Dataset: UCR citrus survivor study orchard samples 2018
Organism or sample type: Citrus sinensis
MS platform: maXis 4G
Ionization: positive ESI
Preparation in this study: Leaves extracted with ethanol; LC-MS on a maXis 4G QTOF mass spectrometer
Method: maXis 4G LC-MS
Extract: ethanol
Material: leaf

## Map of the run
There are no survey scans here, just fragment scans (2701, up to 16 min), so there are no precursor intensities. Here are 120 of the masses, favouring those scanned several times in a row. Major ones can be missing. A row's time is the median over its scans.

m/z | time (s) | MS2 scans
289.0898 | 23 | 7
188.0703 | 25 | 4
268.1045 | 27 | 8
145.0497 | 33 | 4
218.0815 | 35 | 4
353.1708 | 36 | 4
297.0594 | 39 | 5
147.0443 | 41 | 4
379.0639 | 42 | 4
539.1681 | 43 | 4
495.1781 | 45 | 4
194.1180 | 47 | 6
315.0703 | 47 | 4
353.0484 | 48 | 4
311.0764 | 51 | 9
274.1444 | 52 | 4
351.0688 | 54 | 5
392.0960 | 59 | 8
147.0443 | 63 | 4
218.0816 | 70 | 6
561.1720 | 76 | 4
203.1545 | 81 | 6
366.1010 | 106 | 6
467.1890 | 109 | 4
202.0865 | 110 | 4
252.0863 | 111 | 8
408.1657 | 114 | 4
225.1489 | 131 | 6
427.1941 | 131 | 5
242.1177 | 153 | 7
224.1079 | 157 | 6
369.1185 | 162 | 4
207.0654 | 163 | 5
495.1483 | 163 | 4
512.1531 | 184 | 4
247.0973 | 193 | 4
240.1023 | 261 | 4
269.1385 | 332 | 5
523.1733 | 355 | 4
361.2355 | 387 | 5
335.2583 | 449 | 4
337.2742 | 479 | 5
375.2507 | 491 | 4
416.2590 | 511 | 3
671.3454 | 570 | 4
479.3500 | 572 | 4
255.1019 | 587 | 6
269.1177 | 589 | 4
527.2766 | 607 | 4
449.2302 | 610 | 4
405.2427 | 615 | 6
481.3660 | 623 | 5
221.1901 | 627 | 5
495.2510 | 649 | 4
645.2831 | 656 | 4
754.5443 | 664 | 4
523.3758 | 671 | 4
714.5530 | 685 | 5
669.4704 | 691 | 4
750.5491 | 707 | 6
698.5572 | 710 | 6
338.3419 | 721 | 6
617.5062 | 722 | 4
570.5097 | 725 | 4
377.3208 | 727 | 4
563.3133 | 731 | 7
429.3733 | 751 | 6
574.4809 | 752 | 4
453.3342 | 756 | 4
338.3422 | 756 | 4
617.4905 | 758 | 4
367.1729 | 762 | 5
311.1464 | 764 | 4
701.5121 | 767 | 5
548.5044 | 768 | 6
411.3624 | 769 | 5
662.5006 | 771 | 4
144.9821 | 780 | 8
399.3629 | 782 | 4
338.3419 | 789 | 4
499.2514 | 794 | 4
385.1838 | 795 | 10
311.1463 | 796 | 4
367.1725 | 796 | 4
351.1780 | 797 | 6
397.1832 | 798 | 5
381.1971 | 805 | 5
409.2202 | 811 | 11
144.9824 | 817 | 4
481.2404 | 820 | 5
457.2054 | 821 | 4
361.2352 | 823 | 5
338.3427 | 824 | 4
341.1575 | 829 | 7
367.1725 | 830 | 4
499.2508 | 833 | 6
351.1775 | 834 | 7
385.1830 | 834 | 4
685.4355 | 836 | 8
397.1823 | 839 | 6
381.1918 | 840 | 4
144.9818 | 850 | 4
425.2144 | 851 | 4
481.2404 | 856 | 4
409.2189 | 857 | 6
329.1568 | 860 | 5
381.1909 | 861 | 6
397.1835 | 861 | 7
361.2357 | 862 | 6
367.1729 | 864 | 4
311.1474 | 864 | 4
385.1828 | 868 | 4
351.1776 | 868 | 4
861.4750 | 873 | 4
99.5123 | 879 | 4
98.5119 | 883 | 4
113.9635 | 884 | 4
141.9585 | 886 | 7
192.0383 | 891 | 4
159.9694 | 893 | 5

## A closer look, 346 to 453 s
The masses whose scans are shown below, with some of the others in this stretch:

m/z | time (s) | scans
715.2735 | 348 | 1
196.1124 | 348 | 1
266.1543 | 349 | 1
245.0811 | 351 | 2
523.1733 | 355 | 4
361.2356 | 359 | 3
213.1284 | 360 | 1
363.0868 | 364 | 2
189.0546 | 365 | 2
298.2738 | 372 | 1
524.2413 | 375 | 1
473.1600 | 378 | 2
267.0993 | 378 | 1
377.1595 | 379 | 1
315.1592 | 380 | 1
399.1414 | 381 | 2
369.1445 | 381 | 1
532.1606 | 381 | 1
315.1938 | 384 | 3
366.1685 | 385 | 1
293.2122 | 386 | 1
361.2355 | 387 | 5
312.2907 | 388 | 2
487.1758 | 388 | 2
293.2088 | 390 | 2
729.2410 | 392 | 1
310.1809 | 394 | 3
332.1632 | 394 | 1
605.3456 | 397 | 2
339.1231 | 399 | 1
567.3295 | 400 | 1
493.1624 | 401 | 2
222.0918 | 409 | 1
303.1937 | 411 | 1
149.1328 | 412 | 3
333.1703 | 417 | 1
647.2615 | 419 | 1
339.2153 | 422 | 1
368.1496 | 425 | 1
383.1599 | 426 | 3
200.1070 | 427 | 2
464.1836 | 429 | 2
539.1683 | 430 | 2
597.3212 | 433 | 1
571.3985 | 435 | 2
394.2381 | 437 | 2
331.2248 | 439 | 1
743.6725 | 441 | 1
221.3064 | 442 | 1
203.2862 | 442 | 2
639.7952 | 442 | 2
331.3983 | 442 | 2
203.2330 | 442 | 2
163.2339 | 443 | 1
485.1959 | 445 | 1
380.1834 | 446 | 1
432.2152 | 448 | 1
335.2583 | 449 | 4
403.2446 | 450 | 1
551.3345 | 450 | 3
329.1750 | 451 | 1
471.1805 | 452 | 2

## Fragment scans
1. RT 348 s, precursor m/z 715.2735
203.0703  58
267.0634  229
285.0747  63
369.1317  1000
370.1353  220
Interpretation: Composition C38H44NaO12+; not identified further. Class: Coumarins and derivatives.
Peaks: m/z 203.0703 C12H11O3+; m/z 267.0634 C14H12NaO4+

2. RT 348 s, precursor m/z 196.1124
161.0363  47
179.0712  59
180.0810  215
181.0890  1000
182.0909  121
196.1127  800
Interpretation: C14H14N+; most likely C14H13N as [M+H]+. No structure assigned.
Peaks: m/z 180.0810 C13H10N+ loss of CH4; m/z 181.0890 C13H11N+•; m/z 196.1127 precursor

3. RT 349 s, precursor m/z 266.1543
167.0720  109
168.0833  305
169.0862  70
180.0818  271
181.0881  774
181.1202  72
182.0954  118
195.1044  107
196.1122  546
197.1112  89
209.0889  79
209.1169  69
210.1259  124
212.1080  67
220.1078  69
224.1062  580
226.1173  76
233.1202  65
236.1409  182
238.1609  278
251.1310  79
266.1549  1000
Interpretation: Composition C18H20NO+; not identified further.
Peaks: m/z 180.0818 C13H10N+ loss of C5H10O; m/z 181.0881 C13H11N+•; m/z 182.0954 C13H12N+ loss of C5H8O; m/z 195.1044 C14H13N+•; m/z 196.1122 C14H14N+ loss of C4H6O; m/z 212.1080 C14H14NO+ loss of C4H6; m/z 224.1062 C15H14NO+ loss of C3H6; m/z 251.1310 C17H17NO+•; m/z 266.1549 precursor

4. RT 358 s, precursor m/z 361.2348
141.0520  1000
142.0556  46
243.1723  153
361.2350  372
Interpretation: C20H34NaO4+; most likely C20H34O4 as [M+Na]+. No structure assigned. Class: Prenol lipids.
Peaks: m/z 141.0520 C5H10NaO3+; m/z 243.1723 C15H24NaO+; m/z 361.2350 precursor

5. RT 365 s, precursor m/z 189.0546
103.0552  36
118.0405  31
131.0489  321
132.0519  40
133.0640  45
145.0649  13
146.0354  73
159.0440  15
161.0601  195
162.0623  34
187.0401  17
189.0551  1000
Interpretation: Composition C11H9O3+; not identified further.
Peaks: m/z 103.0552 C8H7+ loss of C3H2O3; m/z 131.0489 C9H7O+ loss of C2H2O2; m/z 133.0640 C9H9O+ loss of C2O2; m/z 145.0649 C10H9O+ loss of CO2; m/z 146.0354 C9H6O2+•; m/z 159.0440 C10H7O2+ loss of CH2O; m/z 161.0601 C10H9O2+ loss of CO; m/z 189.0551 precursor

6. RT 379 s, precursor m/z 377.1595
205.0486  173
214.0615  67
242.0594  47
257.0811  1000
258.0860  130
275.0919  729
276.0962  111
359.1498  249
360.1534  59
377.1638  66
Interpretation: C20H25O7+; most likely C20H24O7 as [M+H]+. No structure assigned. Class: Coumarins and derivatives.
Peaks: m/z 205.0486 C11H9O4+; m/z 257.0811 C15H13O4+; m/z 275.0919 C15H15O5+; m/z 359.1498 C20H23O6+ loss of H2O; m/z 377.1638 precursor

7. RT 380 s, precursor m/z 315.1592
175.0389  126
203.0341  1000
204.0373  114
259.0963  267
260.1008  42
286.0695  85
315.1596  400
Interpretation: C19H23O4+; most likely C19H22O4 as [M+H]+. No structure assigned.
Peaks: m/z 175.0389 C10H7O3+; m/z 203.0341 C11H7O4+; m/z 259.0963 C15H15O4+ loss of C4H8; m/z 315.1596 precursor
Structure candidates for C19H22O4 [M+H]+, most likely first: Eriosemation, CC(C)=CCc1c(O)c(CC=C(C)C)c2occc(=O)c2c1O: 23%; other: 77%

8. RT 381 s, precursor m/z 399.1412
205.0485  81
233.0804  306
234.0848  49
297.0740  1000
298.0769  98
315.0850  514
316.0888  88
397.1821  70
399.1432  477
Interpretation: Appears at about the same time as scan 6, and the two masses fit one molecule, C20H24O7, as [M+H]+ there and [M+Na]+ here. That would make the ion C20H24NaO7+.
Peaks: m/z 205.0485 C11H9O4+; m/z 233.0804 C13H13O4+; m/z 297.0740 C15H14NaO5+; m/z 399.1432 precursor

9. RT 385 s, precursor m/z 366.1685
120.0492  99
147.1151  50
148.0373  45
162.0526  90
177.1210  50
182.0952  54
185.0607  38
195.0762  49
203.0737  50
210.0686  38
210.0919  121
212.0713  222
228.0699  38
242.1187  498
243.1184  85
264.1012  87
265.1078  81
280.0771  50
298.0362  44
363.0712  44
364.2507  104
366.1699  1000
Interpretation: Tentative composition C20H25NNaO4+.
Peaks: m/z 148.0373 C6H7NNaO2+; m/z 162.0526 C7H9NNaO2+; m/z 185.0607 C12H9O2+; m/z 210.0919 C14H12NO+; m/z 212.0713 C13H10NO2+; m/z 242.1187 C15H16NO2+; m/z 264.1012 C17H14NO2+; m/z 265.1078 C15H16NNaO2+•; m/z 366.1699 precursor
Structure candidates for C20H25NO4 [M+Na]+, most likely first: Cilomilast, COc1ccc(C2(C#N)CCC(C(=O)O)CC2)cc1OC1CCCC1: 25%; other: 75%

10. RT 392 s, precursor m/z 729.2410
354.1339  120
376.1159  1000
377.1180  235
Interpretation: Composition C40H38N2NaO10+; not identified further.
Peaks: m/z 354.1339 C20H20NO5+

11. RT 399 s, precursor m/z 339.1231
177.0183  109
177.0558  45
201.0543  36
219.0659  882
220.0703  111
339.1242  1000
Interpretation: C20H19O5+; most likely C20H18O5 as [M+H]+. No structure assigned.
Peaks: m/z 177.0183 C9H5O4+; m/z 201.0543 C12H9O3+; m/z 219.0659 C12H11O4+; m/z 339.1242 precursor
Structure candidates for C20H18O5 [M+H]+, most likely first: CC1(C)C=Cc2c(cc(O)c(C(=O)C=Cc3ccc(O)cc3)c2O)O1: 9%; CC1(C)C=Cc2c(cc(O)c3c2OC(c2ccc(O)cc2)CC3=O)O1: 4%; other: 87%

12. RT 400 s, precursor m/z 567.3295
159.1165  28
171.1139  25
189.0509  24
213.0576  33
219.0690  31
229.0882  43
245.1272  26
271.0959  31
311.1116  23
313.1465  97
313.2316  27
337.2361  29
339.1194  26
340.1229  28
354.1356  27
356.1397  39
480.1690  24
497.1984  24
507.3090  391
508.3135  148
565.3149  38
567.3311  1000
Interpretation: Composition C32H48NaO7+; not identified further.
Peaks: m/z 159.1165 C12H15+; m/z 271.0959 C16H15O4+; m/z 339.1194 C18H20NaO5+; m/z 507.3090 C30H44NaO5+ loss of C2H4O2; m/z 567.3311 precursor

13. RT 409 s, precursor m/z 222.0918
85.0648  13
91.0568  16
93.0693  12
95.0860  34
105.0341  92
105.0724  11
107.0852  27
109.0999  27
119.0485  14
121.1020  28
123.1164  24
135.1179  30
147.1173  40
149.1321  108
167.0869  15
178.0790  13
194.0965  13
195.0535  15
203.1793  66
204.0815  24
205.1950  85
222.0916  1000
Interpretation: Tentative composition C15H12NO+.

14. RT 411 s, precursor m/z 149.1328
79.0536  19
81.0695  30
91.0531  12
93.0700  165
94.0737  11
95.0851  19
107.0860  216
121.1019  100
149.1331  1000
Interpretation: Composition C11H17+; not identified further.
Peaks: m/z 79.0536 C6H7+ loss of C5H10; m/z 81.0695 C6H9+ loss of C5H8; m/z 93.0700 C7H9+ loss of C4H8; m/z 95.0851 C7H11+ loss of C4H6; m/z 107.0860 C8H11+ loss of C3H6; m/z 121.1019 C9H13+ loss of C2H4; m/z 149.1331 precursor

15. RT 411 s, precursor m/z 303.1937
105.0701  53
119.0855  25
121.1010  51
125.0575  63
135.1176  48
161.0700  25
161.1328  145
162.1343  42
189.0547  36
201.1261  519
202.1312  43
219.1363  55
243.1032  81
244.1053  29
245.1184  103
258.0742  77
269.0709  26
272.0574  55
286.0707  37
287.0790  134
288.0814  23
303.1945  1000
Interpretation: C17H28NaO3+; most likely C17H28O3 as [M+Na]+. No structure assigned.
Peaks: m/z 105.0701 C8H9+; m/z 119.0855 C9H11+; m/z 121.1010 C9H13+; m/z 125.0575 C5H10NaO2+; m/z 135.1176 C10H15+; m/z 161.1328 C12H17+; m/z 201.1261 C12H18NaO+; m/z 219.1363 C12H20NaO2+ loss of C5H8O; m/z 303.1945 precursor

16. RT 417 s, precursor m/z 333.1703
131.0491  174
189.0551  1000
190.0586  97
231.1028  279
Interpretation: Composition C19H25O5+; not identified further. Class: Coumarins and derivatives.
Peaks: m/z 131.0491 C9H7O+; m/z 189.0551 C11H9O3+; m/z 231.1028 C14H15O3+

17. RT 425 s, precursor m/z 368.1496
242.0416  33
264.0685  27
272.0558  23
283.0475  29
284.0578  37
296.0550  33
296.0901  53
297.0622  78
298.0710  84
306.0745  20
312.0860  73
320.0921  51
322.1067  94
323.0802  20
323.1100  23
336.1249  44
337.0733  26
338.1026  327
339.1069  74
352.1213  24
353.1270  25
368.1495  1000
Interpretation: Tentative composition C21H22NO5+.
Peaks: m/z 272.0558 C14H10NO5+ loss of C7H12; m/z 296.0550 C16H10NO5+ loss of C5H12; m/z 296.0901 C17H14NO4+ loss of C4H8O; m/z 297.0622 C16H11NO5+•; m/z 298.0710 C16H12NO5+ loss of C5H10; m/z 306.0745 C18H12NO4+; m/z 312.0860 C17H14NO5+ loss of C4H8; m/z 320.0921 C19H14NO4+; m/z 322.1067 C19H16NO4+ loss of C2H6O; m/z 336.1249 C20H18NO4+ loss of CH4O; m/z 338.1026 C19H16NO5+ loss of C2H6; m/z 368.1495 precursor

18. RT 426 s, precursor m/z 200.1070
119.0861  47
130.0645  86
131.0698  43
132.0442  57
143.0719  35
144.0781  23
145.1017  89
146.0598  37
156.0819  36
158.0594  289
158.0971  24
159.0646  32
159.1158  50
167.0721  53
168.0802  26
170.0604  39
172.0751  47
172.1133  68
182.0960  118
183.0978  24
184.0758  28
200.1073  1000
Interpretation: Composition C13H14NO+; not identified further.
Peaks: m/z 119.0861 C9H11+ loss of C4H3NO; m/z 130.0645 C9H8N+ loss of C4H6O; m/z 132.0442 C8H6NO+ loss of C5H8; m/z 145.1017 C11H13+ loss of C2HNO; m/z 146.0598 C9H8NO+ loss of C4H6; m/z 158.0594 C10H8NO+ loss of C3H6; m/z 158.0971 C11H12N+ loss of C2H2O; m/z 167.0721 C12H9N+•; m/z 168.0802 C12H10N+ loss of CH4O; m/z 170.0604 C11H8NO+ loss of C2H6; m/z 172.0751 C11H10NO+ loss of C2H4; m/z 182.0960 C13H12N+ loss of H2O; m/z 184.0758 C12H10NO+ loss of CH4; m/z 200.1073 precursor

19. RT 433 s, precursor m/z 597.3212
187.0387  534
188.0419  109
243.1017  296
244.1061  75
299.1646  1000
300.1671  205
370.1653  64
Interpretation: Composition C38H45O6+; not identified further.
Peaks: m/z 187.0387 C11H7O3+; m/z 243.1017 C15H15O3+; m/z 299.1646 C19H23O3+

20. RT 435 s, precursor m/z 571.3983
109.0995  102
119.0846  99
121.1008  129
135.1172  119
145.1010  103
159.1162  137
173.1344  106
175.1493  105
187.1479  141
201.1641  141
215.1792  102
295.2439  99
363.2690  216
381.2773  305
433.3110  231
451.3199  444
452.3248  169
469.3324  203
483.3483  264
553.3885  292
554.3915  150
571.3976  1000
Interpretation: Composition C35H55O6+; not identified further.
Peaks: m/z 119.0846 C9H11+; m/z 121.1008 C9H13+; m/z 135.1172 C10H15+; m/z 145.1010 C11H13+; m/z 159.1162 C12H15+; m/z 187.1479 C14H19+; m/z 201.1641 C15H21+; m/z 215.1792 C16H23+; m/z 363.2690 C26H35O+; m/z 381.2773 C26H37O2+; m/z 451.3199 C30H43O3+; m/z 469.3324 C30H45O4+; m/z 483.3483 C31H47O4+ loss of C4H8O2; m/z 553.3885 C35H53O5+ loss of H2O; m/z 571.3976 precursor

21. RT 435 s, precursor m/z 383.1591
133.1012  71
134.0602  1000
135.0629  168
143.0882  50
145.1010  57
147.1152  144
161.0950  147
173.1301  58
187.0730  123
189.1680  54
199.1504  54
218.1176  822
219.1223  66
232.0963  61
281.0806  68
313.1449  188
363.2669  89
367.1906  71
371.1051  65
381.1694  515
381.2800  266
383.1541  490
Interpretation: Fragments with one fitting formula: 145.1010 C11H13+, 133.1012 C10H13+.

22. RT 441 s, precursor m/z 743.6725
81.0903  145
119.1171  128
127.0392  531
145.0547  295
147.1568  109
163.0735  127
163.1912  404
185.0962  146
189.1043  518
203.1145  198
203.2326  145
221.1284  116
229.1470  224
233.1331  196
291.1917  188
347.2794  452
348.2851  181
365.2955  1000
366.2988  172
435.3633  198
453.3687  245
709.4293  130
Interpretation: Fragments with one fitting formula: 127.0392 C6H7O3+, 119.1171 C5H15N2O+.

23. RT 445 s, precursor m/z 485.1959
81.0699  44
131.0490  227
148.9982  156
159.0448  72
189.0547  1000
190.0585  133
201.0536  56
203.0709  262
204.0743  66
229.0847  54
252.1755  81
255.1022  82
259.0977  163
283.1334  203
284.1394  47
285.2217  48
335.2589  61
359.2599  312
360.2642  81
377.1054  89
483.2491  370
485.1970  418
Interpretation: C30H29O6+; most likely C30H28O6 as [M+H]+. No structure assigned. Class: Coumarins and derivatives.
Peaks: m/z 81.0699 C6H9+; m/z 131.0490 C9H7O+; m/z 159.0448 C10H7O2+; m/z 189.0547 C11H9O3+; m/z 201.0536 C12H9O3+; m/z 203.0709 C12H11O3+; m/z 229.0847 C14H13O3+; m/z 255.1022 C16H15O3+; m/z 259.0977 C15H15O4+; m/z 283.1334 C18H19O3+; m/z 485.1970 precursor
Structure candidates for C30H28O6 [M+H]+, most likely first: COc1ccc2ccc(=O)oc2c1C=CC1(C)CCC(C)=CC1c1c(OC)ccc2ccc(=O)oc12: 6%; Thamnosin, COc1cc2oc(=O)ccc2cc1C=CC1(C)CCC(C)=CC1c1cc2ccc(=O)oc2cc1OC: 6%; C=C(C)C1C(c2c(OC)ccc3ccc(=O)oc23)C=C(C)CC1c1c(OC)ccc2ccc(=O)oc12: 5%; C=C(C)C1C(c2cc3ccc(=O)oc3cc2OC)C=C(C)CC1c1cc2ccc(=O)oc2cc1OC: 3%; other: 80%

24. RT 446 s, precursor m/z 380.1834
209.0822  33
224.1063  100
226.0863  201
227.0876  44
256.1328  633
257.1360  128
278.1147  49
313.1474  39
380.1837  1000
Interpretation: C21H27NNaO4+; most likely C21H27NO4 as [M+Na]+. No structure assigned. Class: Quinolines and derivatives.
Peaks: m/z 224.1063 C15H14NO+; m/z 226.0863 C14H12NO2+; m/z 256.1328 C16H18NO2+; m/z 278.1147 C16H17NNaO2+; m/z 380.1837 precursor

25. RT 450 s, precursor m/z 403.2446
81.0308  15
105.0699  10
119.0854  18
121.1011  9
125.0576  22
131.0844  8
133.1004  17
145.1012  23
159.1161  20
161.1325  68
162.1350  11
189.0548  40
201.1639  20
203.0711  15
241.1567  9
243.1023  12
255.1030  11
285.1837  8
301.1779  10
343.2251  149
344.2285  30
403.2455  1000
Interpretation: C22H36NaO5+; most likely C22H36O5 as [M+Na]+. No structure assigned. Class: Prenol lipids.
Peaks: m/z 81.0308 C3H6NaO+; m/z 105.0699 C8H9+; m/z 119.0854 C9H11+; m/z 121.1011 C9H13+; m/z 125.0576 C5H10NaO2+; m/z 133.1004 C10H13+; m/z 145.1012 C11H13+; m/z 159.1161 C12H15+; m/z 161.1325 C12H17+; m/z 189.0548 C11H9O3+; m/z 201.1639 C15H21+; m/z 203.0711 C12H11O3+; m/z 241.1567 C15H22NaO+; m/z 301.1779 C17H26NaO3+; m/z 343.2251 C20H32NaO3+ loss of C2H4O2; m/z 403.2455 precursor

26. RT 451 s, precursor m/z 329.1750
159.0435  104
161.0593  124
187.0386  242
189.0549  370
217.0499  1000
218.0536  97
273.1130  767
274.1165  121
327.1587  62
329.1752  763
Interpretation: C20H25O4+; most likely C20H24O4 as [M+H]+. No structure assigned.
Peaks: m/z 159.0435 C10H7O2+; m/z 161.0593 C10H9O2+; m/z 187.0386 C11H7O3+; m/z 189.0549 C11H9O3+; m/z 217.0499 C12H9O4+; m/z 273.1130 C16H17O4+ loss of C4H8; m/z 329.1752 precursor

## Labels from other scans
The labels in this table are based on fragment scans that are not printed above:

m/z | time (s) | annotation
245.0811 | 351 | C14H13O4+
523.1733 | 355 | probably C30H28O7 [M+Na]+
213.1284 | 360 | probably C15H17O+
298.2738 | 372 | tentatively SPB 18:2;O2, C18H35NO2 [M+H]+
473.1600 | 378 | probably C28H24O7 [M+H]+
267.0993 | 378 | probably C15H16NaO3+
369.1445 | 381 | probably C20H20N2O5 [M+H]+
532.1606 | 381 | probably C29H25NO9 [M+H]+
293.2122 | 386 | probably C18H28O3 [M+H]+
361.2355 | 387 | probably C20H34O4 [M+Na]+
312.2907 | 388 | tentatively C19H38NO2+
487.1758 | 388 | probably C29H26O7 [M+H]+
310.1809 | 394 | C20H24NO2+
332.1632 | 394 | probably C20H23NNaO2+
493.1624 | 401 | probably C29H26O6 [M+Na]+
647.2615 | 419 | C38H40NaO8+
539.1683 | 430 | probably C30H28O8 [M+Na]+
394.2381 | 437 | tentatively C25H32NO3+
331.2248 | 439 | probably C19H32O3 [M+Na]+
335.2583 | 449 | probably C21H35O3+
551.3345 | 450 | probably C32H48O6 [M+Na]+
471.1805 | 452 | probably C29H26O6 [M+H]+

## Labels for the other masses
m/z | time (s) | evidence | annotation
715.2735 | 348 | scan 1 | C38H44NaO12+
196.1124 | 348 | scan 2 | probably C14H13N [M+H]+
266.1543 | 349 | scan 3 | C18H20NO+
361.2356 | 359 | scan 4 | probably C20H34O4 [M+Na]+
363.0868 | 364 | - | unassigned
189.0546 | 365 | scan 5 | C11H9O3+
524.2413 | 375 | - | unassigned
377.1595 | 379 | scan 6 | probably C20H24O7 [M+H]+
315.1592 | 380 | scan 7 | probably C19H22O4 [M+H]+
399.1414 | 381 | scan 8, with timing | probably [M+Na]+ of the molecule that gives 377.1595 (C20H24O7)
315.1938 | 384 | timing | probably [M+Na]+ of the molecule that gives 293.2122 (C18H28O3)
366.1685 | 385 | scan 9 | tentatively C20H25NNaO4+
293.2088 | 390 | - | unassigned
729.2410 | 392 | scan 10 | C40H38N2NaO10+
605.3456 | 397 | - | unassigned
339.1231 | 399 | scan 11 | probably C20H18O5 [M+H]+
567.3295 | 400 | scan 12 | C32H48NaO7+
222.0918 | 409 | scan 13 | tentatively C15H12NO+
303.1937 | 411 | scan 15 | probably C17H28O3 [M+Na]+
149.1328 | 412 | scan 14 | C11H17+
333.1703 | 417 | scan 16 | C19H25O5+
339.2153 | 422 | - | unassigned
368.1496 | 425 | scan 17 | tentatively C21H22NO5+
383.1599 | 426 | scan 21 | unassigned
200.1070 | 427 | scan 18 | C13H14NO+
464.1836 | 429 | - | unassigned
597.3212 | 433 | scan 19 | C38H45O6+
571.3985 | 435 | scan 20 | C35H55O6+
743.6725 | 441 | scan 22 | unassigned
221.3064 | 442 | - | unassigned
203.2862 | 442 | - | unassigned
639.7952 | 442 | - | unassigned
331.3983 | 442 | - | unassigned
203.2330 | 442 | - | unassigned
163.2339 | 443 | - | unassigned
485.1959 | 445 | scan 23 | probably C30H28O6 [M+H]+
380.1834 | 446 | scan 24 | probably C21H27NO4 [M+Na]+
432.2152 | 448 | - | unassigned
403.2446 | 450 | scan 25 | probably C22H36O5 [M+Na]+
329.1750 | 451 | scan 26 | probably C20H24O4 [M+H]+

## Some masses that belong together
- At 379 s, 2 masses probably come from one molecule, C20H24O7: 377.1595 [M+H]+ and 399.1414 [M+Na]+.
- At 386 s, 2 masses probably come from one molecule, C18H28O3: 293.2122 [M+H]+ and 315.1938 [M+Na]+.